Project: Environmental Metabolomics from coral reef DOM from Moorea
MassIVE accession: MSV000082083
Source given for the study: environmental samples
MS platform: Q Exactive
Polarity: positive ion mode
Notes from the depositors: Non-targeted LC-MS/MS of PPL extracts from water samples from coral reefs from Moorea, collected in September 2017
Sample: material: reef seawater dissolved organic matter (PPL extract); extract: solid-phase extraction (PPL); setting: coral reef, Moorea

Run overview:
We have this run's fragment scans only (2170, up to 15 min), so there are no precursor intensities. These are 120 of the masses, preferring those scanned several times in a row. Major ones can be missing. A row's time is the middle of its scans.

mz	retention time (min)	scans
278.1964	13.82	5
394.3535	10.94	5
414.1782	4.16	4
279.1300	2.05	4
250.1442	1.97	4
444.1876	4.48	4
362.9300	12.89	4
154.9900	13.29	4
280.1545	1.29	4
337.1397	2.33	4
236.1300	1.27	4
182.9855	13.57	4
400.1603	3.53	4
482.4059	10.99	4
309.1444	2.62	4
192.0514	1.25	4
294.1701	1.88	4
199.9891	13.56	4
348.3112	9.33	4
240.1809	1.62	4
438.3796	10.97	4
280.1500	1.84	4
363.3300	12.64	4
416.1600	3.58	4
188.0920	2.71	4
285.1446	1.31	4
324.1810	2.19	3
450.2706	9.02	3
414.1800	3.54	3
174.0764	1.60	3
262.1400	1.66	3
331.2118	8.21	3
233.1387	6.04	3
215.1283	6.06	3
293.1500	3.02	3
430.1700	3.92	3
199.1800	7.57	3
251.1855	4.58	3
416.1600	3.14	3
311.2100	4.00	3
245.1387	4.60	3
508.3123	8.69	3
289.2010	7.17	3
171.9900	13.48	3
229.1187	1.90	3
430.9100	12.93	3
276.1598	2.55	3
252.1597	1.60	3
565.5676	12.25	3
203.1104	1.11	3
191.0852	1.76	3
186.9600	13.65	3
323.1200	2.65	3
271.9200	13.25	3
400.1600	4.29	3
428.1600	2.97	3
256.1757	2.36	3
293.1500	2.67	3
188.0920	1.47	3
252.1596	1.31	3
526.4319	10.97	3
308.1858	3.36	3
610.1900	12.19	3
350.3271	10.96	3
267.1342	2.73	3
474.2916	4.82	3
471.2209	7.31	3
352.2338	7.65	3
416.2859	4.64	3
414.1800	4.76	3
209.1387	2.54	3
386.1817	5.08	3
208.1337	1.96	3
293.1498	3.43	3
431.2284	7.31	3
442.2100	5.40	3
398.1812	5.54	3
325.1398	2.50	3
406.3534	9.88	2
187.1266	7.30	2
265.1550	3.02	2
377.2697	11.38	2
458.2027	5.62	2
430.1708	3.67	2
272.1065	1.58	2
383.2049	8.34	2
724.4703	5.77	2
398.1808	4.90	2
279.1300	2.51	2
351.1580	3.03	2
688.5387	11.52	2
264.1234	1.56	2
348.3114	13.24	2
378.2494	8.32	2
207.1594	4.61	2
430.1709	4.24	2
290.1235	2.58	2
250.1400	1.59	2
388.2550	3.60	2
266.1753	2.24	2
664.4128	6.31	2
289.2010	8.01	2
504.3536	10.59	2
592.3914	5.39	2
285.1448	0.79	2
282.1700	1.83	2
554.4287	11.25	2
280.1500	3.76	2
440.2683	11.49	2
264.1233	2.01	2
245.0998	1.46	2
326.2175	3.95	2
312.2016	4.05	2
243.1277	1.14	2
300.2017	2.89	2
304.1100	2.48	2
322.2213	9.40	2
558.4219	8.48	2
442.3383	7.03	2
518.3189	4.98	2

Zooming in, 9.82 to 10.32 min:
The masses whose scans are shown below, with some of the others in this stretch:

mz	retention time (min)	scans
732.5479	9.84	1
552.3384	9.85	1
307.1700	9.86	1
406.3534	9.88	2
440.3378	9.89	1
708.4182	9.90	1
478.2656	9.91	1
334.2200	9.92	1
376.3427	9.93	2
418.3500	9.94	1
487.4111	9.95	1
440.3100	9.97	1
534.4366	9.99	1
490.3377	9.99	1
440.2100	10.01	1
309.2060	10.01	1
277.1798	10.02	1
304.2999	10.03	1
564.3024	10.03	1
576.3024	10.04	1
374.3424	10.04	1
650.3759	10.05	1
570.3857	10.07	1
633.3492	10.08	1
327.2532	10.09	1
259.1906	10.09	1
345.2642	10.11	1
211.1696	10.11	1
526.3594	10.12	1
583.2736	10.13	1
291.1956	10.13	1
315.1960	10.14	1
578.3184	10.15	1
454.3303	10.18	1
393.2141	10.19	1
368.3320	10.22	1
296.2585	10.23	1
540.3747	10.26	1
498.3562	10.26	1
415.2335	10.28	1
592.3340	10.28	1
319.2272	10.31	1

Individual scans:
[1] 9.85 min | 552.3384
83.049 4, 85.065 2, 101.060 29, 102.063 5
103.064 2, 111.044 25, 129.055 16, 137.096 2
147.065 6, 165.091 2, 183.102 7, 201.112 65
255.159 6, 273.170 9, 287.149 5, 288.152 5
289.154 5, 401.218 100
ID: Ion C26H50NO11+, likely [M+NH4]+ of C26H46O11; structure open.
Peak formulas, by exact mass:
  83.049 C5H7O+
  101.060 C5H9O2+
  111.044 C6H7O2+
  129.055 C6H9O3+
  147.065 C6H11O4+
  183.102 C10H15O3+
  201.112 C10H17O4+
  255.159 C14H23O4+
  273.170 C14H25O5+
  287.149 C14H23O6+

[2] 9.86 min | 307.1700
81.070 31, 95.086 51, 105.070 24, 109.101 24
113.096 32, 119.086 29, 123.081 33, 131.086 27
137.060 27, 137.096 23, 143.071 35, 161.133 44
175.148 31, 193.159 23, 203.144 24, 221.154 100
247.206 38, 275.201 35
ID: Tentative formulas, best first: C21H23O2+ 0.59. If C21H23O2+: assigned product ions: 203.144 C14H19O+, 175.148 C13H19+, 161.133 C12H17+, 137.096 C9H13O+, 137.060 C8H9O2+, 131.086 C10H11+, 123.081 C8H11O+, 119.086 C9H11+, 113.096 C7H13O+, 109.101 C8H13+, 105.070 C8H9+, 95.086 C7H11+, 81.070 C6H9+.

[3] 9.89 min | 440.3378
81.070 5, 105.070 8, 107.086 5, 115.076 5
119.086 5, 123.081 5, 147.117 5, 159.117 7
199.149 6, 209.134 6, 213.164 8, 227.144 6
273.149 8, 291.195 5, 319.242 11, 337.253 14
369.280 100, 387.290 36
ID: C25H42O5, [M+NH4]+: Cholic Acid, Methyl Ester or an isomer (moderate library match). COC(=O)CCC(C)C1CCC2C3C(O)CC4CC(O)CCC4(C)C3CC(O)C12C.
Peak formulas, by exact mass:
  115.076 C6H11O2+
  159.117 C12H15+
  199.149 C15H19+
  209.134 C16H17+
  213.164 C16H21+
  337.253 C24H33O+
  369.280 C25H37O2+
  387.290 C25H39O3+ (2 H2O + NH3 lost)

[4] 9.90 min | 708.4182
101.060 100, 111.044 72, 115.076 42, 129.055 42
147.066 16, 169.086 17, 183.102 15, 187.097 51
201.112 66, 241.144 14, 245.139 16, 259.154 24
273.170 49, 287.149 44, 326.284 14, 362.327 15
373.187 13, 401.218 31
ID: Ion C34H62NO14+, likely [M+NH4]+ of C34H58O14; structure open. This scan alone may not settle the call.
Peak formulas, by exact mass:
  101.060 C5H9O2+
  111.044 C6H7O2+
  115.076 C6H11O2+
  129.055 C6H9O3+
  147.066 C6H11O4+
  169.086 C9H13O3+
  183.102 C10H15O3+
  187.097 C9H15O4+
  201.112 C10H17O4+
  241.144 C13H21O4+
  245.139 C12H21O5+
  259.154 C13H23O5+
  273.170 C14H25O5+
  287.149 C14H23O6+
  326.284 C23H36N+
  362.327 C20H44NO4+
  373.187 C18H29O8+
  401.218 C20H33O8+

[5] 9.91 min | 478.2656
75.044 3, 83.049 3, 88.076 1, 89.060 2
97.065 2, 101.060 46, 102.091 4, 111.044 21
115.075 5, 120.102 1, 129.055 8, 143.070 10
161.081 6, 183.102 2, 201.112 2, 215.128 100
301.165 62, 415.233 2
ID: Ion C22H40NO10+, likely [M+NH4]+ of C22H36O10; structure open.
Peak formulas, by exact mass:
  101.060 C5H9O2+
  111.044 C6H7O2+
  115.075 C6H11O2+
  129.055 C6H9O3+
  143.070 C7H11O3+
  161.081 C7H13O4+
  215.128 C11H19O4+
  301.165 C15H25O6+ (C7H15NO4 lost)

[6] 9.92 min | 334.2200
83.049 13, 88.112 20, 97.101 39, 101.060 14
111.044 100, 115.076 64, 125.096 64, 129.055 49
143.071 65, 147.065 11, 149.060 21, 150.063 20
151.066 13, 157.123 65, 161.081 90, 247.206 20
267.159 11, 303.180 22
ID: Fragments with one fitting formula: 129.055 C6H9O3+, 125.096 C8H13O+, 115.076 C6H11O2+, 111.044 C6H7O2+, 101.060 C5H9O2+, 97.101 C7H13+, 88.112 C5H14N+, 83.049 C5H7O+.

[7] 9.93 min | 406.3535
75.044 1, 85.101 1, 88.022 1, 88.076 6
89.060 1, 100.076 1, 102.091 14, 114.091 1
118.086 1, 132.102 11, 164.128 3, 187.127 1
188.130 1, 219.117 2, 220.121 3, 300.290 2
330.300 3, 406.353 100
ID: Ion C22H48NO5+, likely [M]+ of C22H48NO5; structure open.
Peak formulas, by exact mass:
  75.044 C3H7O2+
  85.101 C6H13+
  88.076 C4H10NO+
  100.076 C5H10NO+
  102.091 C5H12NO+
  114.091 C6H12NO+
  118.086 C5H12NO2+
  132.102 C6H14NO2+
  164.128 C7H18NO3+
  300.290 C18H38NO2+ (C4H10O3 lost)
  330.300 C19H40NO3+ (C3H8O2 lost)
  406.353 C22H48NO5+ precursor

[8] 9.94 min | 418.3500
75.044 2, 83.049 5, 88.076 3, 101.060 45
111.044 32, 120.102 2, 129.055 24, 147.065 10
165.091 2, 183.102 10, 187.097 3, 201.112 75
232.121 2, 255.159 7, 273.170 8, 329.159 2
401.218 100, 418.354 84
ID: Fragments with one fitting formula: 147.065 C6H11O4+, 129.055 C6H9O3+, 111.044 C6H7O2+, 101.060 C5H9O2+, 83.049 C5H7O+.

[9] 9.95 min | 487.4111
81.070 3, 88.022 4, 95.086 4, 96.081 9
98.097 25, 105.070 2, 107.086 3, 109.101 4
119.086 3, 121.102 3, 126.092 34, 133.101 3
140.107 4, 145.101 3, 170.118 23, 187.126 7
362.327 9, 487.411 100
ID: Best ion formula, uncertain: C27H55N2O5+.
Peak formulas, by exact mass:
  81.070 C6H9+
  95.086 C7H11+
  96.081 C6H10N+
  98.097 C6H12N+
  105.070 C8H9+
  107.086 C8H11+
  109.101 C8H13+
  119.086 C9H11+
  121.102 C9H13+
  126.092 C7H12NO+
  133.101 C10H13+
  140.107 C8H14NO+
  145.101 C11H13+
  170.118 C9H16NO2+
  362.327 C20H44NO4+ (C7H11NO lost)
  487.411 C27H55N2O5+ precursor

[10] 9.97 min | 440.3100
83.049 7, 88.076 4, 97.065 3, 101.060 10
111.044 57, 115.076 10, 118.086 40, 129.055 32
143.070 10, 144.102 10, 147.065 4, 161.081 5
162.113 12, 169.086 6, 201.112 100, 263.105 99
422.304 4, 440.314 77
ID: Fragments with one fitting formula: 162.113 C7H16NO3+, 161.081 C7H13O4+, 144.102 C7H14NO2+, 143.070 C7H11O3+, 129.055 C6H9O3+, 118.086 C5H12NO2+, 115.076 C6H11O2+, 111.044 C6H7O2+, 101.060 C5H9O2+, 83.049 C5H7O+.

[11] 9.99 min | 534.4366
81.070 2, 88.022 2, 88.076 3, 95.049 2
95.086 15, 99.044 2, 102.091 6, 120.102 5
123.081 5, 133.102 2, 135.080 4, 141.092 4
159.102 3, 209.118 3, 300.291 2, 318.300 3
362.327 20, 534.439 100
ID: Best ion formula, uncertain: C29H60NO7+. This ion alone may not settle the call.
Peak formulas, by exact mass:
  81.070 C6H9+
  88.076 C4H10NO+
  95.049 C6H7O+
  95.086 C7H11+
  99.044 C5H7O2+
  102.091 C5H12NO+
  120.102 C5H14NO2+
  123.081 C8H11O+
  133.102 C10H13+
  135.080 C9H11O+
  141.092 C8H13O2+
  159.102 C8H15O3+
  209.118 C12H17O3+
  318.300 C18H40NO3+
  362.327 C20H44NO4+ (C9H16O3 lost)
  534.439 C29H60NO7+ precursor

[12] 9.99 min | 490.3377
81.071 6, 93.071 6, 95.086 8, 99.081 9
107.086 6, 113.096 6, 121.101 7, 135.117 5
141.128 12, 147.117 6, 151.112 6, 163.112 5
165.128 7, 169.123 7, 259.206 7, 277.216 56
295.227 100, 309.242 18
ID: Fragments with one fitting formula: 169.123 C10H17O2+, 165.128 C11H17O+, 163.112 C11H15O+, 151.112 C10H15O+, 147.117 C11H15+, 141.128 C9H17O+, 135.117 C10H15+, 121.101 C9H13+, 113.096 C7H13O+, 107.086 C8H11+, 99.081 C6H11O+, 95.086 C7H11+.

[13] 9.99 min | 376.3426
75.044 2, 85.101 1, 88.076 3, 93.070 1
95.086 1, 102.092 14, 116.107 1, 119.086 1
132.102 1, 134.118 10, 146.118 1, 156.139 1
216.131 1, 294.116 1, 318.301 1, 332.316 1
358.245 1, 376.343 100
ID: Ion C21H46NO4+, likely [M]+ of C21H46NO4; structure open. Likely class: Organonitrogen compounds.
Peak formulas, by exact mass:
  75.044 C3H7O2+
  85.101 C6H13+
  88.076 C4H10NO+
  93.070 C7H9+
  95.086 C7H11+
  102.092 C5H12NO+
  116.107 C6H14NO+
  119.086 C9H11+
  132.102 C6H14NO2+
  134.118 C6H16NO2+
  146.118 C7H16NO2+
  156.139 C9H18NO+
  318.301 C18H40NO3+ (C3H6O lost)
  332.316 C19H42NO3+ (C2H4O lost)
  376.343 C21H46NO4+ precursor
Candidates for C21H46NO4 [M]+, with the chance of each:
  CCCCCCCCCCCCOCC(O)C[N+](C)(CCO)CCCO (in silico) (0.15)
  CCCCCCCCCCCCOCC(O)C[N+](CC)(CCO)CCO (0.04)
  other (0.81)

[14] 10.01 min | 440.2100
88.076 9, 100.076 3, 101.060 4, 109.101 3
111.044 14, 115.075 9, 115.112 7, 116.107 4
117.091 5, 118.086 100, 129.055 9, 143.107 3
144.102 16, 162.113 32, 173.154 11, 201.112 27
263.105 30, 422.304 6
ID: Fragments with one fitting formula: 173.154 C10H21O2+, 162.113 C7H16NO3+, 144.102 C7H14NO2+, 129.055 C6H9O3+, 118.086 C5H12NO2+, 115.112 C7H15O+, 115.075 C6H11O2+, 111.044 C6H7O2+, 88.076 C4H10NO+.

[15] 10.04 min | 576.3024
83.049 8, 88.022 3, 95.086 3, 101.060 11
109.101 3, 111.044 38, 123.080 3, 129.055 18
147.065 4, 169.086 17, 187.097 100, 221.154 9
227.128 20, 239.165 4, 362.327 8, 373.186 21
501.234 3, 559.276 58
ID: Ion C27H46NO12+, likely [M+NH4]+ of C27H42O12; structure open.
Peak formulas, by exact mass:
  83.049 C5H7O+
  101.060 C5H9O2+
  111.044 C6H7O2+
  129.055 C6H9O3+
  147.065 C6H11O4+
  169.086 C9H13O3+
  187.097 C9H15O4+
  221.154 C14H21O2+
  227.128 C12H19O4+
  239.165 C14H23O3+
  373.186 C18H29O8+
  559.276 C27H43O12+ (NH3 lost)

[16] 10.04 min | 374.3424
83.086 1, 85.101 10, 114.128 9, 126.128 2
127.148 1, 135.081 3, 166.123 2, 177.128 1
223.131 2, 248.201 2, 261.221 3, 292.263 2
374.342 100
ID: Ion C25H44NO+, likely [M+H]+ of C25H43NO; structure open. Likely class: Benzene and substituted derivatives.
Peak formulas, by exact mass:
  83.086 C6H11+
  85.101 C6H13+
  114.128 C7H16N+
  126.128 C8H16N+
  127.148 C9H19+
  135.081 C9H11O+
  166.123 C10H16NO+
  177.128 C12H17O+ (C13H27N lost)
  248.201 C16H26NO+ (C9H18 lost)
  261.221 C18H29O+ (C7H15N lost)
  292.263 C19H34NO+ (C6H10 lost)
  374.342 C25H44NO+ precursor

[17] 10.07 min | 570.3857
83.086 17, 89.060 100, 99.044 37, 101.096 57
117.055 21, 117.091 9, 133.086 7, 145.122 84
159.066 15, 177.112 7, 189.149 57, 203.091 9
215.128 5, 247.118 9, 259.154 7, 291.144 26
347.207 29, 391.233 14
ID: Ion C27H56NO11+, likely [M+NH4]+ of C27H52O11; structure open.
Peak formulas, by exact mass:
  83.086 C6H11+
  89.060 C4H9O2+
  99.044 C5H7O2+
  101.096 C6H13O+
  117.055 C5H9O3+
  117.091 C6H13O2+
  133.086 C6H13O3+
  145.122 C8H17O2+
  159.066 C7H11O4+
  177.112 C8H17O4+
  189.149 C10H21O3+
  203.091 C9H15O5+
  215.128 C11H19O4+
  247.118 C11H19O6+
  259.154 C13H23O5+
  291.144 C13H23O7+
Candidates for C27H52O11 [M+NH4]+, with the chance of each:
  CCCCOCCOCCOCCOCCOC(=O)CCCC(=O)OCCOCCOCCOCCCC (in silico) (0.13)
  other (0.87)

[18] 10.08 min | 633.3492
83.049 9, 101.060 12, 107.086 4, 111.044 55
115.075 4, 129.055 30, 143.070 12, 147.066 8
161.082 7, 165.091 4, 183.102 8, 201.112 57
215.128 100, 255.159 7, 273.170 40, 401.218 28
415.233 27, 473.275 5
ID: Ion formula C31H53O13+; adduct and structure open.
Peak formulas, by exact mass:
  83.049 C5H7O+
  101.060 C5H9O2+
  111.044 C6H7O2+
  129.055 C6H9O3+
  143.070 C7H11O3+
  147.066 C6H11O4+
  161.082 C7H13O4+
  165.091 C10H13O2+
  183.102 C10H15O3+
  201.112 C10H17O4+
  215.128 C11H19O4+
  255.159 C14H23O4+
  273.170 C14H25O5+
  401.218 C20H33O8+
  415.233 C21H35O8+
  473.275 C24H41O9+ (C7H12O4 lost)

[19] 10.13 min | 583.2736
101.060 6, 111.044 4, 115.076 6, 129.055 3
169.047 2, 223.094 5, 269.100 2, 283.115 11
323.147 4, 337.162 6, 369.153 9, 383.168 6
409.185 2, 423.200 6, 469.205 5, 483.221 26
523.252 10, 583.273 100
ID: Ion C27H44NaO12+, likely [M+Na]+ of C27H44O12; structure open.
Peak formulas, by exact mass:
  101.060 C5H9O2+
  111.044 C6H7O2+
  115.076 C6H11O2+
  129.055 C6H9O3+
  169.047 C6H10NaO4+
  223.094 C10H16NaO4+
  269.100 C11H18NaO6+
  283.115 C12H20NaO6+
  323.147 C15H24NaO6+
  337.162 C16H26NaO6+
  369.153 C16H26NaO8+
  383.168 C17H28NaO8+
  409.185 C19H30NaO8+ (C8H14O4 lost)
  423.200 C20H32NaO8+ (C7H12O4 lost)
  469.205 C21H34NaO10+ (C6H10O2 lost)
  483.221 C22H36NaO10+ (C5H8O2 lost)
  523.252 C25H40NaO10+ (C2H4O2 lost)
  583.273 C27H44NaO12+ precursor

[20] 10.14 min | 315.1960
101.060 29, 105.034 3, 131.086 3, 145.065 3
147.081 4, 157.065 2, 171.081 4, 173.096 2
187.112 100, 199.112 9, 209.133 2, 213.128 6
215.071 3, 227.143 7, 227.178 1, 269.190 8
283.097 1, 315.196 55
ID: 1,4a-dimethyl-9-oxo-7-propan-2-yl-3,4,10,10a-tetrahydro-2H-phenanthrene-1-carboxylic acid, C20H26O3, [M+H]+, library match (level 2). SMILES CC(C)c1ccc2c(c1)C(=O)CC1C(C)(C(=O)O)CCCC21C.
Peak formulas, by exact mass:
  131.086 C10H11+ (C10H16O3 lost)
  145.065 C10H9O+ (C10H18O2 lost)
  147.081 C10H11O+ (C10H16O2 lost)
  171.081 C12H11O+ (C8H16O2 lost)
  173.096 C12H13O+ (C8H14O2 lost)
  187.112 C13H15O+ (C7H12O2 lost)
  199.112 C14H15O+ (C6H12O2 lost)
  209.133 C16H17+ (C4H10O3 lost)
  213.128 C15H17O+ (C5H10O2 lost)
  227.143 C16H19O+ (C4H8O2 lost)
  269.190 C19H25O+ (CH2O2 lost)
  315.196 C20H27O3+ precursor

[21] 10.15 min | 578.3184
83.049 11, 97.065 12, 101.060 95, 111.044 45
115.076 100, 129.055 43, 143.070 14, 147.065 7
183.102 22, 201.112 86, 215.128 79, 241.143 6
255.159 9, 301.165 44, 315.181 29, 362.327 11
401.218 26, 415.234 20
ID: Elutes with scan 19, and together they fit one molecule, C27H44O12, as [M+Na]+ there and [M+NH4]+ here. That would make the ion C27H48NO12+.
Peak formulas, by exact mass:
  83.049 C5H7O+
  97.065 C6H9O+
  101.060 C5H9O2+
  111.044 C6H7O2+
  115.076 C6H11O2+
  129.055 C6H9O3+
  143.070 C7H11O3+
  147.065 C6H11O4+
  183.102 C10H15O3+
  201.112 C10H17O4+
  215.128 C11H19O4+
  241.143 C13H21O4+
  255.159 C14H23O4+
  301.165 C15H25O6+
  315.181 C16H27O6+
  362.327 C20H44NO4+
  401.218 C20H33O8+ (C7H15NO4 lost)
  415.234 C21H35O8+ (C6H13NO4 lost)
Candidates for C27H44O12 [M+NH4]+, with the chance of each:
  COC(=O)CCCCC(=O)OCCCCOC(=O)CCCCC(=O)OCCCCOC(=O)CCCCC(=O)O (in silico) (0.15)
  other (0.85)

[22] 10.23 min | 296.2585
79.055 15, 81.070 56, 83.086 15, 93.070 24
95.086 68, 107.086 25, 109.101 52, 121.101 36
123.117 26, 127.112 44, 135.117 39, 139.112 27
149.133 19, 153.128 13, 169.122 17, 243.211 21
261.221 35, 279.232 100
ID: Ion formula C18H34NO2+; adduct and structure open.
Peak formulas, by exact mass:
  79.055 C6H7+
  81.070 C6H9+
  83.086 C6H11+
  93.070 C7H9+
  95.086 C7H11+
  107.086 C8H11+ (C10H23NO2 lost)
  109.101 C8H13+ (C10H21NO2 lost)
  121.101 C9H13+ (C9H21NO2 lost)
  123.117 C9H15+ (C9H19NO2 lost)
  127.112 C8H15O+ (C10H19NO lost)
  135.117 C10H15+ (C8H19NO2 lost)
  139.112 C9H15O+ (C9H19NO lost)
  149.133 C11H17+ (C7H17NO2 lost)
  153.128 C10H17O+ (C8H17NO lost)
  169.122 C10H17O2+ (C8H17N lost)
  243.211 C18H27+ (2 H2O + NH3 lost)
  261.221 C18H29O+ (H2O + NH3 lost)
  279.232 C18H31O2+ (NH3 lost)

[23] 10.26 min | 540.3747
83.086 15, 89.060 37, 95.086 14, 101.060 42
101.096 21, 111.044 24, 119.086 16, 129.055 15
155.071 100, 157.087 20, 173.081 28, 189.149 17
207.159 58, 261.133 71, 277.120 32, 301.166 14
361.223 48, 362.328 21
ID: Ion formula C26H54NO10+; adduct and structure open.
Peak formulas, by exact mass:
  83.086 C6H11+
  89.060 C4H9O2+
  95.086 C7H11+
  101.060 C5H9O2+
  101.096 C6H13O+
  111.044 C6H7O2+
  119.086 C9H11+
  129.055 C6H9O3+
  155.071 C8H11O3+
  157.087 C8H13O3+
  173.081 C8H13O4+
  189.149 C10H21O3+
  207.159 C10H23O4+
  261.133 C12H21O6+
  362.328 C20H44NO4+ (C6H10O6 lost)

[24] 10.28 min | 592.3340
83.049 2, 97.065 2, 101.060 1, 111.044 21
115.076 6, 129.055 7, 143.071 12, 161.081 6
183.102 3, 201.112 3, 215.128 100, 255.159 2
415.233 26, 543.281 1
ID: Ion C28H50NO12+, likely [M+NH4]+ of C28H46O12; structure open.
Peak formulas, by exact mass:
  111.044 C6H7O2+
  115.076 C6H11O2+
  129.055 C6H9O3+
  143.071 C7H11O3+
  161.081 C7H13O4+
  215.128 C11H19O4+
  415.233 C21H35O8+ (C7H15NO4 lost)

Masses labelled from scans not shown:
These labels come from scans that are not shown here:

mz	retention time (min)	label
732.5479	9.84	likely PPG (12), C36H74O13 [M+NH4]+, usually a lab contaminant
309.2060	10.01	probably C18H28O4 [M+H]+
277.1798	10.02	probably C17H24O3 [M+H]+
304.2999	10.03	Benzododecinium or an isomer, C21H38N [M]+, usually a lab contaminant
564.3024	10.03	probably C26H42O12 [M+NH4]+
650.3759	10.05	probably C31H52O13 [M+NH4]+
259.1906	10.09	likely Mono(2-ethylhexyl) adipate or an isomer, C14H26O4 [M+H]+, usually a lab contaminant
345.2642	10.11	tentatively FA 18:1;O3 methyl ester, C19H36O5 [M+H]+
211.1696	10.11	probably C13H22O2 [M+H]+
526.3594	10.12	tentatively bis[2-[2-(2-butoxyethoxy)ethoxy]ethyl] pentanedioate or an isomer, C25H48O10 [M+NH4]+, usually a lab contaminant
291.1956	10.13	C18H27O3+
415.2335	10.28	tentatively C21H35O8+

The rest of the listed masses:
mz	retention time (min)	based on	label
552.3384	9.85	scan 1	probably C26H46O11 [M+NH4]+
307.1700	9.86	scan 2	unlabelled
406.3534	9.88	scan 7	probably C22H48NO5 [M]+
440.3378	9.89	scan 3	tentatively Cholic Acid, Methyl Ester or an isomer, C25H42O5 [M+NH4]+
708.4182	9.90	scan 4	probably C34H58O14 [M+NH4]+
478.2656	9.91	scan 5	probably C22H36O10 [M+NH4]+
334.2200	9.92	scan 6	unlabelled
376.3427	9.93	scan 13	probably C21H46NO4 [M]+
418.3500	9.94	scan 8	unlabelled
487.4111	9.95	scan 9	tentatively C27H55N2O5+
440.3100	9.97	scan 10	unlabelled
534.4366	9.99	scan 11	tentatively C29H60NO7+
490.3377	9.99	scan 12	unlabelled
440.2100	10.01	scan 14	unlabelled
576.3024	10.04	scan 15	probably C27H42O12 [M+NH4]+
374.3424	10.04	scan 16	probably C25H43NO [M+H]+
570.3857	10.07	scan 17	probably C27H52O11 [M+NH4]+
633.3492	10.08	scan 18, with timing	probably [M+H]+ of the molecule that gives 650.3759 (C31H52O13)
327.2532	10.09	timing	probably [M+H-H2O]+ of the molecule that gives 345.2642 (tentatively FA 18:1;O3 methyl ester)
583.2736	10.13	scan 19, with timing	probably [M+Na]+ of the molecule that gives 578.3184 (C27H44O12)
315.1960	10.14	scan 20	putatively 1,4a-dimethyl-9-oxo-7-propan-2-yl-3,4,10,10a-tetrahydro-2H-phenanthrene-1-carboxylic acid, C20H26O3 [M+H]+
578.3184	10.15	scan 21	probably C27H44O12 [M+NH4]+
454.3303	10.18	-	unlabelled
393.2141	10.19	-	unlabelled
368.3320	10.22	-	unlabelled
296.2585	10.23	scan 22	C18H34NO2+
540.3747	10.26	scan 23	C26H54NO10+
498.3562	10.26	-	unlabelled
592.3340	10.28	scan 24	probably C28H46O12 [M+NH4]+
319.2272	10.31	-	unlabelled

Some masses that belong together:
- At 10.05 min, 2 masses probably come from one molecule, C31H52O13: 650.3759 [M+NH4]+ and 633.3492 [M+H]+.
- At 10.11 min, 2 masses probably come from one molecule, tentatively FA 18:1;O3 methyl ester (C19H36O5): 345.2642 [M+H]+ and 327.2532 [M+H-H2O]+.
- At 10.15 min, 2 masses probably come from one molecule, C27H44O12: 578.3184 [M+NH4]+ and 583.2736 [M+Na]+.